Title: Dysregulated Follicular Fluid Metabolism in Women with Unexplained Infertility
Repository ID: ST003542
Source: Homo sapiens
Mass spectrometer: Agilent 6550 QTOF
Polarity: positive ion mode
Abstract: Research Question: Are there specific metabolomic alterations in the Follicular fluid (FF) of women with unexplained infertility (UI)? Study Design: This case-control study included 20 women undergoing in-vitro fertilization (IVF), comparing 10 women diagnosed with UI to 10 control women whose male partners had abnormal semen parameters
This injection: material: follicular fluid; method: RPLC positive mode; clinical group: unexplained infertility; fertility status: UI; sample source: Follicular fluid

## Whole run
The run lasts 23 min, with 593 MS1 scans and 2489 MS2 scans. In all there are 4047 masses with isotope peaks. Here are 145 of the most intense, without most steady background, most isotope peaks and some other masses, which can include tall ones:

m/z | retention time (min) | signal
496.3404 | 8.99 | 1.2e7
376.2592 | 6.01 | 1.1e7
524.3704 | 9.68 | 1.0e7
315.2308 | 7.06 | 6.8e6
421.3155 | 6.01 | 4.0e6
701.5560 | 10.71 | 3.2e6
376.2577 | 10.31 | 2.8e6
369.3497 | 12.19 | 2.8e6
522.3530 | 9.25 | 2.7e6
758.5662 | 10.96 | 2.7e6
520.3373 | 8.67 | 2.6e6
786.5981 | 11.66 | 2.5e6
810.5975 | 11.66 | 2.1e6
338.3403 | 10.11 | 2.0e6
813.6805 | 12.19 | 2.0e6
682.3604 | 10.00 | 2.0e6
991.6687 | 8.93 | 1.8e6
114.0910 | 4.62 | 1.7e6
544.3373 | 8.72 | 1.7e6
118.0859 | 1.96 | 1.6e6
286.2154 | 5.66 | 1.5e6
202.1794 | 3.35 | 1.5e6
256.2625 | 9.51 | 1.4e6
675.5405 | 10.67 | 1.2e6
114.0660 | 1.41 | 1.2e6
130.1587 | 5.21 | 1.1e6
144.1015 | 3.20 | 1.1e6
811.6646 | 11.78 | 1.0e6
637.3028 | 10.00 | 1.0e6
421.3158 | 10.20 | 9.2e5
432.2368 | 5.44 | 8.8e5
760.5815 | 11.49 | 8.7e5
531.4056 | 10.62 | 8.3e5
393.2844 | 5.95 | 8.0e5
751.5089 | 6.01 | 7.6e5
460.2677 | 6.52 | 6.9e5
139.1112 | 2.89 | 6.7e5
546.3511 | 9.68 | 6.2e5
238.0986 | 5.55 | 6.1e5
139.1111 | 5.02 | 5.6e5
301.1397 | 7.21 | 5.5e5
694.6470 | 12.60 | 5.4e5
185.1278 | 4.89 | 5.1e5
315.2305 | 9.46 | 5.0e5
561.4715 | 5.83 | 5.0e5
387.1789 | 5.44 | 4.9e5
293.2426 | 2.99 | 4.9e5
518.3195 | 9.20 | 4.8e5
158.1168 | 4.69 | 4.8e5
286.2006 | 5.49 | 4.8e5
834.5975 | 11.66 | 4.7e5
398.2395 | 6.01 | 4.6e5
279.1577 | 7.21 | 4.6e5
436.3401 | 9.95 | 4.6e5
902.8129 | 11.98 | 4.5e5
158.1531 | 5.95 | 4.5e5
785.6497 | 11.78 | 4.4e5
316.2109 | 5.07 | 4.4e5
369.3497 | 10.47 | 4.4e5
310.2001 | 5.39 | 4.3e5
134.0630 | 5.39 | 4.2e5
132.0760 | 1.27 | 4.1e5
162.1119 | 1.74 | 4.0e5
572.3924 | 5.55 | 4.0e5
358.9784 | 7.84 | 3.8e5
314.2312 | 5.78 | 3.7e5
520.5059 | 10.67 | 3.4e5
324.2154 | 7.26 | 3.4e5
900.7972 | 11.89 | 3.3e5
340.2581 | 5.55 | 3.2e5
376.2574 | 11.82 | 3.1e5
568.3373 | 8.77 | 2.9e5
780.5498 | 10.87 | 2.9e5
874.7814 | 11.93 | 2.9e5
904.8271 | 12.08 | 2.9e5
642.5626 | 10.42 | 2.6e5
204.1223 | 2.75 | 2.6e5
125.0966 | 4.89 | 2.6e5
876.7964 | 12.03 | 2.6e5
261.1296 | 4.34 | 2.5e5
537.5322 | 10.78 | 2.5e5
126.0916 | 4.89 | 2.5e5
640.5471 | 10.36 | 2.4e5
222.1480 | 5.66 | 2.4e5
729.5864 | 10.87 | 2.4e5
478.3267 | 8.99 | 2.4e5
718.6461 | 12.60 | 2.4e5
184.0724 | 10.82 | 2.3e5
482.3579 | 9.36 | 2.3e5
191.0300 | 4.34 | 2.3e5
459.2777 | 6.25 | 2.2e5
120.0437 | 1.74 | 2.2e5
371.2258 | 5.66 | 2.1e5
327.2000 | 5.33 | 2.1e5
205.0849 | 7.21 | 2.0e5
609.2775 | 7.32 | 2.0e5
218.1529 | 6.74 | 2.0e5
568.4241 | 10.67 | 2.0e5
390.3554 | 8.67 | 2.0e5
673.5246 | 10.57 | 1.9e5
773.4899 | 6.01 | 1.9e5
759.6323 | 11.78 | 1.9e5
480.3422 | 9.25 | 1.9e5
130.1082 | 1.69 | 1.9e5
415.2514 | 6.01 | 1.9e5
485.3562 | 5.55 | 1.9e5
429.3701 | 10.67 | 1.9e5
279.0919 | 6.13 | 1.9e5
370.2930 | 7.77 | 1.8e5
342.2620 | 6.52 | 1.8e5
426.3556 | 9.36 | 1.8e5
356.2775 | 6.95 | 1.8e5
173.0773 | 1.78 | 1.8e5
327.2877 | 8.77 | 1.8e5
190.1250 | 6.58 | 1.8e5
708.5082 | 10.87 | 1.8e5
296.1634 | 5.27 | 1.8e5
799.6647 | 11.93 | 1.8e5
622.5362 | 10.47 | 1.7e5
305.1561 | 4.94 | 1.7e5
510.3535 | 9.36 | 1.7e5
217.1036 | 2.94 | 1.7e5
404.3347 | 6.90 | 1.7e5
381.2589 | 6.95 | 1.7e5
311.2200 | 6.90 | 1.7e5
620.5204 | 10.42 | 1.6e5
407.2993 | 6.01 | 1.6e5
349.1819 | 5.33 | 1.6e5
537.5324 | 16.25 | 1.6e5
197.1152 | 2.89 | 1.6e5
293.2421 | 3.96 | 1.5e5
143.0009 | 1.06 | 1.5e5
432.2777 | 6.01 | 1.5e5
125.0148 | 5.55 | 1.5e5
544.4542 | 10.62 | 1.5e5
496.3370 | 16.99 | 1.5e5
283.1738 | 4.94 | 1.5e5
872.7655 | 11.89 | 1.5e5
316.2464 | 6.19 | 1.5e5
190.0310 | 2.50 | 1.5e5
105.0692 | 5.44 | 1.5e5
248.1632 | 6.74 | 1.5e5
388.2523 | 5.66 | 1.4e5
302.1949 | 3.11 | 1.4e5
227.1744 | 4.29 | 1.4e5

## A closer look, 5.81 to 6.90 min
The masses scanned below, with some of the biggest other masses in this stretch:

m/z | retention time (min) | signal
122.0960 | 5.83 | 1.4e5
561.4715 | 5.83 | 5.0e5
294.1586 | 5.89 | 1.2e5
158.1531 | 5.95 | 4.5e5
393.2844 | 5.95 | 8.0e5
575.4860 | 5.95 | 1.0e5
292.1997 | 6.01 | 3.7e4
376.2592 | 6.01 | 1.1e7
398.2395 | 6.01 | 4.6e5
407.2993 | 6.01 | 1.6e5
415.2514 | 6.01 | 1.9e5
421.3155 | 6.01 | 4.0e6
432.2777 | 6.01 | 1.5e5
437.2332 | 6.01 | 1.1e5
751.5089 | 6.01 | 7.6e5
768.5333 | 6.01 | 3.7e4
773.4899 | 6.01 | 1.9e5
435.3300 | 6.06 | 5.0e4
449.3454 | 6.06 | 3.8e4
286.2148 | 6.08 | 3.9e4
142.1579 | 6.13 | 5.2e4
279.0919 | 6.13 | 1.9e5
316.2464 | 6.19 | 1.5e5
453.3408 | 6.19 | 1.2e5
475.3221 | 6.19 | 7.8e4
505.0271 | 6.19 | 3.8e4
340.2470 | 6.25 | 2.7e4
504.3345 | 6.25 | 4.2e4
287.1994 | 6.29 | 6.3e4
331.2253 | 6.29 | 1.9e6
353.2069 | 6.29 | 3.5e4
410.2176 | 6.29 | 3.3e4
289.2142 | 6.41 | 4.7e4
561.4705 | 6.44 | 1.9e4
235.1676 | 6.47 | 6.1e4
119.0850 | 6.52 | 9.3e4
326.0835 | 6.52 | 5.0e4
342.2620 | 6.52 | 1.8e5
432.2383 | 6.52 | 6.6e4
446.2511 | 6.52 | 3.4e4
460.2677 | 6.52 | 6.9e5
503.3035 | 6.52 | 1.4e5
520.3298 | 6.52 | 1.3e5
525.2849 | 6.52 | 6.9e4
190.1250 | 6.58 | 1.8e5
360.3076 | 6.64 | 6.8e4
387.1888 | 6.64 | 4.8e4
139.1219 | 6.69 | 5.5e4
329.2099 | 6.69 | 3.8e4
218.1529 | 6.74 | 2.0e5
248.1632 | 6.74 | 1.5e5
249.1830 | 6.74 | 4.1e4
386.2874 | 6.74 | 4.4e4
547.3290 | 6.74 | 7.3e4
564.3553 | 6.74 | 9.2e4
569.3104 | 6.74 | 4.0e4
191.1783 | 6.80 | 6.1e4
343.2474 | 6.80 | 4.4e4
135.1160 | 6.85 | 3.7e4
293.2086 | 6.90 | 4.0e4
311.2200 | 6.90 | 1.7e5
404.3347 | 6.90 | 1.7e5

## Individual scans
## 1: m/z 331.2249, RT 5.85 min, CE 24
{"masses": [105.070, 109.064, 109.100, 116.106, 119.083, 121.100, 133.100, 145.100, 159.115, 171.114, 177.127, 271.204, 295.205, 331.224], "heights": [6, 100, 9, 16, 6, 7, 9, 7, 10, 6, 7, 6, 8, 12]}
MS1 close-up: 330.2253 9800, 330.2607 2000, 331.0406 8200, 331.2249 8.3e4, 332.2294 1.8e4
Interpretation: Tentatively hydroxyprogesterone, CC(=O)C1(O)CCC2C3CCC4=CC(=O)CCC4(C)C3CCC21C (C21H30O3, [M+H]+).
Peak assignments: 105.070: C8H9+; 109.064: C7H9O+; 109.100: C8H13+; 121.100: C9H13+; 133.100: C10H13+; 145.100: C11H13+; 159.115: C12H15+; 177.127: C12H17O+; 271.204: C19H27O+; 295.205: C21H27O+; 331.224: C21H31O3+ precursor
Structure candidates for C21H30O3 [M+H]+, most likely first: 0.54 hydroxyprogesterone, CC(=O)C1(O)CCC2C3CCC4=CC(=O)CCC4(C)C3CCC21C; 0.11 16alpha-hydroxyprogesterone, CC(=O)C1C(O)CC2C3CCC4=CC(=O)CCC4(C)C3CCC21C; 0.05 CC(=O)C1CCC2(O)C3CCC4=CC(=O)CCC4(C)C3CCC12C; 0.05 CC(=O)C1(O)CC(C)C2C3CCC4=CC(=O)CCC4C3CCC21C; 0.03 15beta-Hydroxyprogesterone, CC(=O)C1CC(O)C2C3CCC4=CC(=O)CCC4(C)C3CCC12C; 0.22 other

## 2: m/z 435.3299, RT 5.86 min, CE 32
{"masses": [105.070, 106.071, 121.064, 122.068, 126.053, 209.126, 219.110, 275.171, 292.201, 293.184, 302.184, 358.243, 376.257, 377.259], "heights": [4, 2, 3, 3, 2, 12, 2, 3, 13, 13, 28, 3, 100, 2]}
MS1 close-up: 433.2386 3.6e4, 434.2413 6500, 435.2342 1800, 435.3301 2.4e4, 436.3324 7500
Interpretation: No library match. Tentative formulas, best first: C24H43N4O3+, score 0.09. Losses from the precursor: C3H9N to 376.257.

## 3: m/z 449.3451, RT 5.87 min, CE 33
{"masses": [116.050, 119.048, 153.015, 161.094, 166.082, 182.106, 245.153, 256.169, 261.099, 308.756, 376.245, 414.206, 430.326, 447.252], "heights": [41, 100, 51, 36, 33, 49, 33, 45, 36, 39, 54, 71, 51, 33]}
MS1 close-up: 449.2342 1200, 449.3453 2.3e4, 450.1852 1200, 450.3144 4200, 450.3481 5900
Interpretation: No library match. No confident formula. By mass alone: 116.050 C8H6N+.

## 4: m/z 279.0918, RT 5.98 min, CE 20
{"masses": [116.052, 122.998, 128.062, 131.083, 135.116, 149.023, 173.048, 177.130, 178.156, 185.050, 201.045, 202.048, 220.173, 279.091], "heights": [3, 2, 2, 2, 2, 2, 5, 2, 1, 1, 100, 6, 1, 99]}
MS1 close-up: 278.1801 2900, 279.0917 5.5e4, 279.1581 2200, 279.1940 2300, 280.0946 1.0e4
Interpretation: C18H16OP+; most likely C18H15OP as [M+H]+. No structure assigned. A better scan would help confirm this.
Peak assignments: 201.045: C12H10OP+; 279.091: C18H16OP+ precursor
Structure candidates for C18H15OP [M+H]+, most likely first: 0.10 Triphenylphosphine oxide, O=P(c1ccccc1)(c1ccccc1)c1ccccc1; 0.90 other

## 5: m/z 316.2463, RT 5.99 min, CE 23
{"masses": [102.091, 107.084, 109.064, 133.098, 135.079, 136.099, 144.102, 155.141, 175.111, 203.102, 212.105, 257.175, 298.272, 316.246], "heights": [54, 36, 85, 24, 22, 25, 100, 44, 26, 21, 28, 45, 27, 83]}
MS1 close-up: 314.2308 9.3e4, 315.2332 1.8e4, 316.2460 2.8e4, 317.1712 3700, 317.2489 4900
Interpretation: Tentative composition C17H34NO4+. A better scan would help confirm this.

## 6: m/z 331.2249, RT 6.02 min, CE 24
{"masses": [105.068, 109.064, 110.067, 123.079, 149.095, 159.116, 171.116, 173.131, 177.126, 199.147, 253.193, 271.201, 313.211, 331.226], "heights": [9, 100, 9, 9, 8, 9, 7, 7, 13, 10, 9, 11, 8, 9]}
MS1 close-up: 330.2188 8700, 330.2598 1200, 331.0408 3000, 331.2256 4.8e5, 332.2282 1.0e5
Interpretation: Tentatively hydroxyprogesterone, CC(=O)C1(O)CCC2C3CCC4=CC(=O)CCC4(C)C3CCC21C (C21H30O3, [M+H]+). Likely class: Steroids and steroid derivatives.
Peak assignments: 105.068: C8H9+; 109.064: C7H9O+; 123.079: C8H11O+; 149.095: C10H13O+; 159.116: C12H15+; 171.116: C13H15+; 173.131: C13H17+; 177.126: C12H17O+; 199.147: C15H19+; 253.193: C19H25+; 331.226: C21H31O3+ precursor
Structure candidates for C21H30O3 [M+H]+, most likely first: 0.55 hydroxyprogesterone, CC(=O)C1(O)CCC2C3CCC4=CC(=O)CCC4(C)C3CCC21C; 0.11 16alpha-hydroxyprogesterone, CC(=O)C1C(O)CC2C3CCC4=CC(=O)CCC4(C)C3CCC21C; 0.05 CC(=O)C1CCC2(O)C3CCC4=CC(=O)CCC4(C)C3CCC12C; 0.05 CC(=O)C1(O)CC(C)C2C3CCC4=CC(=O)CCC4C3CCC21C; 0.03 15beta-Hydroxyprogesterone, CC(=O)C1CC(O)C2C3CCC4=CC(=O)CCC4(C)C3CCC12C; 0.21 other

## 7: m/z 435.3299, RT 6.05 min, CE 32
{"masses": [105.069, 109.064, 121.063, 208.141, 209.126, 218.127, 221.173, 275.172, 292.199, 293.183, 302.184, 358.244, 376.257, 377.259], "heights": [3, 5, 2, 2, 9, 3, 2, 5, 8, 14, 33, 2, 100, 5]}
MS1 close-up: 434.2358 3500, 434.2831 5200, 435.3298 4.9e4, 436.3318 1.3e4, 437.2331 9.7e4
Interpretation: Tentative composition C24H43N4O3+. This ion alone may not settle the call.
Peak assignments: 109.064: C7H9O+; 209.126: C11H17N2O2+; 292.199: C16H26N3O2+; 293.183: C16H25N2O3+; 376.257: C21H34N3O3+

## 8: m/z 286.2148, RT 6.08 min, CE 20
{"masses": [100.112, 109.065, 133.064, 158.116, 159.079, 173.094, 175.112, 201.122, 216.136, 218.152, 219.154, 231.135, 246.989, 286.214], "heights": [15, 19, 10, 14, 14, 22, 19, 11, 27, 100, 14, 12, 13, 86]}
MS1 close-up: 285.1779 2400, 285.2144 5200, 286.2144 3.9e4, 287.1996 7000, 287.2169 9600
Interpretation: Tentative composition C19H28NO+.
Peak assignments: 100.112: C6H14N+; 109.065: C7H9O+; 133.064: C9H9O+; 159.079: C11H11O+; 173.094: C12H13O+; 175.112: C12H15O+; 216.136: C14H18NO+; 218.152: C14H20NO+; 286.214: C19H28NO+ precursor
Structure candidates for C19H27NO [M+H]+, most likely first: 0.34 Pentazocine, CC(C)=CCN1CCC2(C)c3cc(O)ccc3CC1C2C; 0.15 CC(C)=CCN1C2CCCC(c3cccc(O)c3)(C2)C1C; 0.05 CC(C)=CCN1CCC2(C)c3cc(O)ccc3CCC2C1; 0.46 other

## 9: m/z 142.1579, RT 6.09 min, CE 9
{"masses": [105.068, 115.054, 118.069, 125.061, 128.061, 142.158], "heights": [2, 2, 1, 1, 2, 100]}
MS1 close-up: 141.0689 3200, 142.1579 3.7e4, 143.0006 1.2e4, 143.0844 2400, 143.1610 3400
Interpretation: Tentative composition C9H20N+.

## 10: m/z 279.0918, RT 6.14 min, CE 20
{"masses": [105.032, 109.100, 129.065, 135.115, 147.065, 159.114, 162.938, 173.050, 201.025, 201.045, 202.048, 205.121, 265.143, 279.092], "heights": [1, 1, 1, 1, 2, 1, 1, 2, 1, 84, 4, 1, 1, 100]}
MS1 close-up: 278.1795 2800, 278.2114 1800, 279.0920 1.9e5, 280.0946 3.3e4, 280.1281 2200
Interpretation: [M+H]+ of C18H15OP, probably Triphenylphosphine oxide, O=P(c1ccccc1)(c1ccccc1)c1ccccc1.
Peak assignments: 201.045: C12H10OP+; 279.092: C18H16OP+ precursor
Structure candidates for C18H15OP [M+H]+, most likely first: 0.73 Triphenylphosphine oxide, O=P(c1ccccc1)(c1ccccc1)c1ccccc1; 0.27 other

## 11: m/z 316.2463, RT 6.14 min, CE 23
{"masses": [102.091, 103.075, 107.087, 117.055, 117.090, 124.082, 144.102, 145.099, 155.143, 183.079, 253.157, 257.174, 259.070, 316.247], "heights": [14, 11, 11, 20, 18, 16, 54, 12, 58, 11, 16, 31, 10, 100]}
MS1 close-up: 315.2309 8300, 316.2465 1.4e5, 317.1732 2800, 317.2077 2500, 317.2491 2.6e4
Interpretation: Tentative composition C17H34NO4+.

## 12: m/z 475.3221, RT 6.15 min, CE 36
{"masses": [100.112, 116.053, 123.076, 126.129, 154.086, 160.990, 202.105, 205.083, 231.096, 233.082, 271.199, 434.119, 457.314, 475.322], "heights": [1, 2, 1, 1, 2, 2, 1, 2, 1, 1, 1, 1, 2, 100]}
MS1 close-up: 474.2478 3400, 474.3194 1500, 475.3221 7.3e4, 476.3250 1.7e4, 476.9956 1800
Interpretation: Ion formula C24H44N4NaO4+; adduct and structure open. This ion alone may not settle the call.
Peak assignments: 100.112: C6H14N+; 123.076: C3H11N2O3+; 154.086: C8H12NO2+; 205.083: C10H14NaO3+; 231.096: C10H14N3NaO2+•; 271.199: C14H27N2O3+; 457.314: C24H42N4NaO3+; 475.322: C24H44N4NaO4+ precursor

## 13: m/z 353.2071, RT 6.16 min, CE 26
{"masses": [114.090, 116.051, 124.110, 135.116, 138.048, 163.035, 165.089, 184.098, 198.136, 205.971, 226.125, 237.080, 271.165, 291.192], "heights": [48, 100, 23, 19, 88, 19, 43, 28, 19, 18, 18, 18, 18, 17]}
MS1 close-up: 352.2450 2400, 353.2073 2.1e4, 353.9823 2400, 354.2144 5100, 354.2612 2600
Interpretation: This mass peaks at the same time as that of scan 1, and together they fit one molecule, C21H30O3, as [M+H]+ there and [M+Na]+ here. So this ion is probably C21H30NaO3+.

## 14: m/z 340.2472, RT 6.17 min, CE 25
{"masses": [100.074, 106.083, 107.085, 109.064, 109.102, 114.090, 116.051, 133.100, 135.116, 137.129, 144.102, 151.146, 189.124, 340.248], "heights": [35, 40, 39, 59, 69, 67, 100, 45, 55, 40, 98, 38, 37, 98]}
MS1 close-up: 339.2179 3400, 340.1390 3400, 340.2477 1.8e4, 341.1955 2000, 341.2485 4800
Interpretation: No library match. No confident formula. By mass alone: 144.102 C7H14NO2+, 135.116 C10H15+, 133.100 C10H13+, 107.085 C8H11+.

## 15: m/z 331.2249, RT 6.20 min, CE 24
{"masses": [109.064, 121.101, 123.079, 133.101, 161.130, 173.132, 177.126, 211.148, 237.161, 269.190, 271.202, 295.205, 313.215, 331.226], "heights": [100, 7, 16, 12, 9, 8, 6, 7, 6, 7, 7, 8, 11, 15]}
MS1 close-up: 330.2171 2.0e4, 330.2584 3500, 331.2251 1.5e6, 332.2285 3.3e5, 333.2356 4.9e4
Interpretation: Tentatively hydroxyprogesterone, CC(=O)C1(O)CCC2C3CCC4=CC(=O)CCC4(C)C3CCC21C (C21H30O3, [M+H]+).
Peak assignments: 109.064: C7H9O+; 121.101: C9H13+; 123.079: C8H11O+; 133.101: C10H13+; 173.132: C13H17+; 177.126: C12H17O+; 211.148: C16H19+; 269.190: C19H25O+; 295.205: C21H27O+; 313.215: C21H29O2+; 331.226: C21H31O3+ precursor
Structure candidates for C21H30O3 [M+H]+, most likely first: 0.55 hydroxyprogesterone, CC(=O)C1(O)CCC2C3CCC4=CC(=O)CCC4(C)C3CCC21C; 0.11 16alpha-hydroxyprogesterone, CC(=O)C1C(O)CC2C3CCC4=CC(=O)CCC4(C)C3CCC21C; 0.05 CC(=O)C1CCC2(O)C3CCC4=CC(=O)CCC4(C)C3CCC12C; 0.05 CC(=O)C1(O)CC(C)C2C3CCC4=CC(=O)CCC4C3CCC21C; 0.03 15beta-Hydroxyprogesterone, CC(=O)C1CC(O)C2C3CCC4=CC(=O)CCC4(C)C3CCC12C; 0.21 other

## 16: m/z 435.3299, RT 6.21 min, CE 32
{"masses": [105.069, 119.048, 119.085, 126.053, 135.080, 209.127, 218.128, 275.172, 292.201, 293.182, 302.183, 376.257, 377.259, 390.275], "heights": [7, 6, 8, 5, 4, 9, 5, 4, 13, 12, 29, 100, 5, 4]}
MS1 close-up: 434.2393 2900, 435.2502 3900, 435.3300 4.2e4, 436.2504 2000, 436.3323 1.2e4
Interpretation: Tentative composition C24H43N4O3+. This ion alone may not settle the call.
Peak assignments: 105.069: C8H9+; 119.048: C8H7O+; 119.085: C9H11+; 135.080: C9H11O+; 209.127: C11H17N2O2+; 218.128: C12H16N3O+; 292.201: C16H26N3O2+; 376.257: C21H34N3O3+

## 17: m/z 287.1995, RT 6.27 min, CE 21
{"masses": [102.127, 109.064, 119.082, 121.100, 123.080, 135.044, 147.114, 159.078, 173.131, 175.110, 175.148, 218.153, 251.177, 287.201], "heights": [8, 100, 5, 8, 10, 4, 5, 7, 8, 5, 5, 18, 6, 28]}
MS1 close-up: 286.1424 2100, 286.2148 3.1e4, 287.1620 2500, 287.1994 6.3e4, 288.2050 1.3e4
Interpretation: [M+H]+ of C19H26O2; a weak lead is 4-Androstene-3,17-dione, CC12CCC3C(CCC4=CC(=O)CCC43C)C1CCC2=O or something close to it.
Peak assignments: 109.064: C7H9O+; 121.100: C9H13+; 123.080: C8H11O+; 135.044: C8H7O2+; 173.131: C13H17+; 175.148: C13H19+; 251.177: C19H23+; 287.201: C19H27O2+ precursor
Structure candidates for C19H26O2 [M+H]+, most likely first: 0.14 4-Androstene-3,17-dione, CC12CCC3C(CCC4=CC(=O)CCC43C)C1CCC2=O; 0.86 other

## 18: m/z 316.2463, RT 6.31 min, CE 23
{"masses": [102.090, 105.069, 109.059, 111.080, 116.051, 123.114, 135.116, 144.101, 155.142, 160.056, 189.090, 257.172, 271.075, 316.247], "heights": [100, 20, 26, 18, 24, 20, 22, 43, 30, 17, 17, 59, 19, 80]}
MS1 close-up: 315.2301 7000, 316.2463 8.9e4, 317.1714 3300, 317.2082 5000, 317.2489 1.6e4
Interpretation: Tentative composition C17H34NO4+.
Peak assignments: 102.090: C5H12NO+; 105.069: C8H9+; 111.080: C7H11O+; 135.116: C10H15+; 144.101: C7H14NO2+; 155.142: C10H19O+; 257.172: C14H25O4+; 316.247: C17H34NO4+ precursor

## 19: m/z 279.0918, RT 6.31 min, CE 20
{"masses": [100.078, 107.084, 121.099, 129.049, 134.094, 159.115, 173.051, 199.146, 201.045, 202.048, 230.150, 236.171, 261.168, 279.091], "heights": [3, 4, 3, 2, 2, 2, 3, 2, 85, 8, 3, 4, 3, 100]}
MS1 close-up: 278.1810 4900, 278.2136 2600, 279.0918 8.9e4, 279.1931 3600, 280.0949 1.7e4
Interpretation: Tentatively Triphenylphosphine oxide, O=P(c1ccccc1)(c1ccccc1)c1ccccc1 (C18H15OP, [M+H]+).
Peak assignments: 201.045: C12H10OP+; 279.091: C18H16OP+ precursor
Structure candidates for C18H15OP [M+H]+, most likely first: 0.61 Triphenylphosphine oxide, O=P(c1ccccc1)(c1ccccc1)c1ccccc1; 0.05 4-diphenylphosphanylphenol, Oc1ccc(P(c2ccccc2)c2ccccc2)cc1; 0.34 other

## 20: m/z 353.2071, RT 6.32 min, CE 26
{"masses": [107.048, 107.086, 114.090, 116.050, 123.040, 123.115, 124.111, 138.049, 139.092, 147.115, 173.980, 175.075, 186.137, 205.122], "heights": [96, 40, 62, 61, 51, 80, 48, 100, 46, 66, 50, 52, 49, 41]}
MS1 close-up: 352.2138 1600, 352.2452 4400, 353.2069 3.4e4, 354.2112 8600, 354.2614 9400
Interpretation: This mass peaks at the same time as that of scan 1, and the two masses fit one molecule, C21H30O3, as [M+H]+ there and [M+Na]+ here. The ion is then C21H30NaO3+.

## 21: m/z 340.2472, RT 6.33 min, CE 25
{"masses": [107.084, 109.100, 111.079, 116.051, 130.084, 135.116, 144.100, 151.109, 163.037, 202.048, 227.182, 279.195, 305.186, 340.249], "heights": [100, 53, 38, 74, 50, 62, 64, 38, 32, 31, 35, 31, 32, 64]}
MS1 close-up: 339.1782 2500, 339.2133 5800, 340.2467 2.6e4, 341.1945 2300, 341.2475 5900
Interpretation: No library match. No confident formula. By mass alone: 135.116 C10H15+, 109.100 C8H13+, 107.084 C8H11+.

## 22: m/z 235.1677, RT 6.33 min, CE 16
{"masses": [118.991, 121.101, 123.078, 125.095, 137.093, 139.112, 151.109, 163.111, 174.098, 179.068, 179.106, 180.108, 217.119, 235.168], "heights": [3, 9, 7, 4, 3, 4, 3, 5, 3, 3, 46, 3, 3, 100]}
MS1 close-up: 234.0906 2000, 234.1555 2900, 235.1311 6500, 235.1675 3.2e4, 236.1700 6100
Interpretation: Ion formula C15H23O2+; adduct and structure open.
Peak assignments: 121.101: C9H13+; 125.095: C8H13O+; 163.111: C11H15O+; 179.106: C11H15O2+; 235.168: C15H23O2+ precursor

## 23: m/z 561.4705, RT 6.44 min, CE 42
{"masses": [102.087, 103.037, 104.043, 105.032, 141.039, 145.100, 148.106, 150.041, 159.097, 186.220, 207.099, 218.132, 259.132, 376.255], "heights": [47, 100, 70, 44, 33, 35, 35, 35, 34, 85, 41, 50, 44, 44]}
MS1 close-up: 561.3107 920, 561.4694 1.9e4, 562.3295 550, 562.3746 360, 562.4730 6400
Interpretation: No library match. No confident formula. By mass alone: 145.100 C11H13+.

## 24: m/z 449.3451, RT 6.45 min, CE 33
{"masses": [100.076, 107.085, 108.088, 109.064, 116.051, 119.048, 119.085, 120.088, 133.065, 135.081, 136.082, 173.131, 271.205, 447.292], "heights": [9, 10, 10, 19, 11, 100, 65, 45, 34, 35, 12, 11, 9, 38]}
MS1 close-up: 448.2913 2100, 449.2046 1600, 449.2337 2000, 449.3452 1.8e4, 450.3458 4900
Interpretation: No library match. No confident formula. By mass alone: 173.131 C13H17+, 119.085 C9H11+, 107.085 C8H11+.

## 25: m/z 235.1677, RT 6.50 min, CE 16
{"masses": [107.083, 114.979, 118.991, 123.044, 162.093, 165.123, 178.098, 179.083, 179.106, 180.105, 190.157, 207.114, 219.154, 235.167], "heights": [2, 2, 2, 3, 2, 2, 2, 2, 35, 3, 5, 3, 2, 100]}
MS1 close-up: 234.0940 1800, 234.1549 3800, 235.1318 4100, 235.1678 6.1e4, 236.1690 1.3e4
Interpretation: Ion formula C15H23O2+; adduct and structure open.
Peak assignments: 123.044: C7H7O2+; 179.106: C11H15O2+; 235.167: C15H23O2+ precursor

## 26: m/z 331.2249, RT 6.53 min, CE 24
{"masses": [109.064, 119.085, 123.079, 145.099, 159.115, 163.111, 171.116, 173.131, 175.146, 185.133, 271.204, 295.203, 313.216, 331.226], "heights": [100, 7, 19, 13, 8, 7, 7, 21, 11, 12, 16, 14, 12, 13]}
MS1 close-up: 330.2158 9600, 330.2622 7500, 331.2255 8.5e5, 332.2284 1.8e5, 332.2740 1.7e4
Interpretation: Level 3: C21H30O3 | [M+H]+ | hydroxyprogesterone or isomer | CC(=O)C1(O)CCC2C3CCC4=CC(=O)CCC4(C)C3CCC21C Alternative with the same formula: 17alpha-hydroxyprogesterone (CC(=O)C1(O)CCC2C3CC=C4CC(=O)CCC4(C)C3CCC21C).
Peak assignments: 109.064: C7H9O+; 119.085: C9H11+; 123.079: C8H11O+; 145.099: C11H13+; 159.115: C12H15+; 163.111: C11H15O+; 171.116: C13H15+; 173.131: C13H17+; 271.204: C19H27O+; 295.203: C21H27O+; 313.216: C21H29O2+; 331.226: C21H31O3+ precursor

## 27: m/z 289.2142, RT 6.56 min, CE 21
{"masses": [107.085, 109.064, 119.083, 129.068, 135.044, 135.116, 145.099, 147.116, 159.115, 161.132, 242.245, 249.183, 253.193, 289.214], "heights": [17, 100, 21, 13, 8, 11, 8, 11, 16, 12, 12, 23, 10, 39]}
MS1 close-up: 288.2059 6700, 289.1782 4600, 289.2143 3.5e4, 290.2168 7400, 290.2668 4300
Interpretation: Ion formula C19H29O2+; adduct and structure open.
Peak assignments: 107.085: C8H11+; 109.064: C7H9O+; 129.068: C10H9+; 135.044: C8H7O2+; 135.116: C10H15+; 147.116: C11H15+; 159.115: C12H15+; 161.132: C12H17+; 249.183: C16H25O2+; 253.193: C19H25+; 289.214: C19H29O2+ precursor

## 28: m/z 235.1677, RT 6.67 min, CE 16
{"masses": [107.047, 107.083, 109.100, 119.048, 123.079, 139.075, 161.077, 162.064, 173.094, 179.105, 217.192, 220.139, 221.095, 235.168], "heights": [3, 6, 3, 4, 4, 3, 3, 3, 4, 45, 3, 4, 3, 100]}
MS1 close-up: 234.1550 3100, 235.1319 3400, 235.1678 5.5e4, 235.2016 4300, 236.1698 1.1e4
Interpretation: Ion formula C15H23O2+; adduct and structure open.
Peak assignments: 109.100: C8H13+; 119.048: C8H7O+; 123.079: C8H11O+; 139.075: C8H11O2+; 179.105: C11H15O2+; 235.168: C15H23O2+ precursor

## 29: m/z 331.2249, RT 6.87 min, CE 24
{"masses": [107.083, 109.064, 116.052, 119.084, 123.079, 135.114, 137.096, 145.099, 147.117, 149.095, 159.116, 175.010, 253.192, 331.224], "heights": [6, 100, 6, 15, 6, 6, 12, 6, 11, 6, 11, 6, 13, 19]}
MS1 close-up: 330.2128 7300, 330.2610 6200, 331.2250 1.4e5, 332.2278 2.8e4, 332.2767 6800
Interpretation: Ion formula C21H31O3+; adduct and structure open. Likely class: Steroids and steroid derivatives.
Peak assignments: 109.064: C7H9O+; 123.079: C8H11O+; 137.096: C9H13O+; 147.117: C11H15+; 149.095: C10H13O+; 159.116: C12H15+; 253.192: C19H25+; 331.224: C21H31O3+ precursor

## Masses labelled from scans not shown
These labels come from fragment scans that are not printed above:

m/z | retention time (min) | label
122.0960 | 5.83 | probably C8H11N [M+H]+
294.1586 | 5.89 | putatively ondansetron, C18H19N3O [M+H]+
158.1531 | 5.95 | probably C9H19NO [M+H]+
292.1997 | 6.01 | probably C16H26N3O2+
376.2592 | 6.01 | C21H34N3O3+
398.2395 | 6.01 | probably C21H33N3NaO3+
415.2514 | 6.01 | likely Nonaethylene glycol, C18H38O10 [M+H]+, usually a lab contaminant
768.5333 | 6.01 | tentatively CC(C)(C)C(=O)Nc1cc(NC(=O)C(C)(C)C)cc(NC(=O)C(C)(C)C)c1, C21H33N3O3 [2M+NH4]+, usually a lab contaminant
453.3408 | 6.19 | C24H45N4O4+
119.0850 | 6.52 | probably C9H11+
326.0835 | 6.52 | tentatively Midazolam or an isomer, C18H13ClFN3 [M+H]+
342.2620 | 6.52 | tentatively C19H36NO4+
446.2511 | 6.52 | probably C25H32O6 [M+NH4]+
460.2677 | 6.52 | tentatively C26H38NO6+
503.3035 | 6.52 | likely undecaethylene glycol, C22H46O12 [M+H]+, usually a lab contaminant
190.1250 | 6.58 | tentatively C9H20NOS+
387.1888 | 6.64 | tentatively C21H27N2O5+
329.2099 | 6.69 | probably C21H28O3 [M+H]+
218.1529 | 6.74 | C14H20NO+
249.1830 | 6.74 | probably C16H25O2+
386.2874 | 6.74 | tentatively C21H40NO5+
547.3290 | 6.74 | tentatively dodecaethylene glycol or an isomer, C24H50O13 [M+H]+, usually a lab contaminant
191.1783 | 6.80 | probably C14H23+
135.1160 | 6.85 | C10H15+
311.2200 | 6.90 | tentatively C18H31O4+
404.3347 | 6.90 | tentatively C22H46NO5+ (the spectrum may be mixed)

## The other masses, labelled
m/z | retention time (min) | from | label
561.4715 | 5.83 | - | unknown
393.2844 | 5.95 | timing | probably [M+NH4]+ of the molecule that gives 768.5333 (C21H33N3O3), usually a lab contaminant
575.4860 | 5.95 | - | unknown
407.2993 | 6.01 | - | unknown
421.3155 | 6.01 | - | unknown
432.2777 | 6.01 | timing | probably [M+NH4]+ of the molecule that gives 415.2514 (likely Nonaethylene glycol), usually a lab contaminant
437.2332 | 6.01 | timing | probably [M+Na]+ of the molecule that gives 415.2514 (likely Nonaethylene glycol), usually a lab contaminant
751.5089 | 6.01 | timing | probably [2M+H]+ of the molecule that gives 768.5333 (C21H33N3O3), usually a lab contaminant
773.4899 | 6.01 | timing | probably [2M+Na]+ of the molecule that gives 768.5333 (C21H33N3O3), usually a lab contaminant
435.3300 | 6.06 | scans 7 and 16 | tentatively C24H43N4O3+
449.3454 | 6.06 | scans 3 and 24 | unknown
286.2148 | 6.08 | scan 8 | tentatively C19H28NO+
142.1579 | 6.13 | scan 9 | tentatively C9H20N+
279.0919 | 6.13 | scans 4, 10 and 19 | likely Triphenylphosphine oxide, C18H15OP [M+H]+, usually a lab contaminant
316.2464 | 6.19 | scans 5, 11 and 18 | tentatively C17H34NO4+
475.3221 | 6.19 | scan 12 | probably C24H44N4NaO4+
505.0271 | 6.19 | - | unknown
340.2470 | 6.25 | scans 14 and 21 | unknown
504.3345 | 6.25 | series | probably an ethoxylated polymer, in a series 44.026 Da apart in neutral mass
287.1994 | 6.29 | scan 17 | tentatively 4-Androstene-3,17-dione or an isomer, C19H26O2 [M+H]+
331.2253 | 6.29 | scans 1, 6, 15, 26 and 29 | tentatively hydroxyprogesterone, C21H30O3 [M+H]+
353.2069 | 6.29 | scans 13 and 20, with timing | probably [M+Na]+ of the molecule that gives 331.2253 (tentatively hydroxyprogesterone)
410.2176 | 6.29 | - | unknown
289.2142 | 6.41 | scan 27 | C19H29O2+
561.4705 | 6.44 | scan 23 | unknown
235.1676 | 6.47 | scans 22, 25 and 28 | C15H23O2+
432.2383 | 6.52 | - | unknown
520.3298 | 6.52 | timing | probably [M+NH4]+ of the molecule that gives 503.3035 (likely undecaethylene glycol), usually a lab contaminant
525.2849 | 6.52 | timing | probably [M+Na]+ of the molecule that gives 503.3035 (likely undecaethylene glycol), usually a lab contaminant
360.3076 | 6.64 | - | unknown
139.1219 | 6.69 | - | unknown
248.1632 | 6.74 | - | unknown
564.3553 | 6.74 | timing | probably [M+NH4]+ of the molecule that gives 547.3290 (tentatively dodecaethylene glycol or an isomer), usually a lab contaminant
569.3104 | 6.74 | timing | probably [M+Na]+ of the molecule that gives 547.3290 (tentatively dodecaethylene glycol or an isomer), usually a lab contaminant
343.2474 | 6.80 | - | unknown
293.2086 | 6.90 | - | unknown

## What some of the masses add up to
- At 6.01 min, 3 masses probably come from one molecule, likely Nonaethylene glycol (C18H38O10), usually a lab contaminant: 415.2514 [M+H]+, 437.2332 [M+Na]+ and 432.2777 [M+NH4]+.
- At 6.01 min, 4 masses probably come from one molecule, tentatively CC(C)(C)C(=O)Nc1cc(NC(=O)C(C)(C)C)cc(NC(=O)C(C)(C)C)c1 (C21H33N3O3), usually a lab contaminant: 768.5333 [2M+NH4]+, 393.2844 [M+NH4]+, 751.5089 [2M+H]+ and 773.4899 [2M+Na]+.
- At 6.29 min, 2 masses probably come from one molecule, tentatively hydroxyprogesterone (C21H30O3): 331.2253 [M+H]+ and 353.2069 [M+Na]+.
- At 6.52 min, 3 masses probably come from one molecule, likely undecaethylene glycol (C22H46O12), usually a lab contaminant: 503.3035 [M+H]+, 525.2849 [M+Na]+ and 520.3298 [M+NH4]+.
- At 6.74 min, 3 masses probably come from one molecule, tentatively dodecaethylene glycol or an isomer (C24H50O13), usually a lab contaminant: 547.3290 [M+H]+, 569.3104 [M+Na]+ and 564.3553 [M+NH4]+.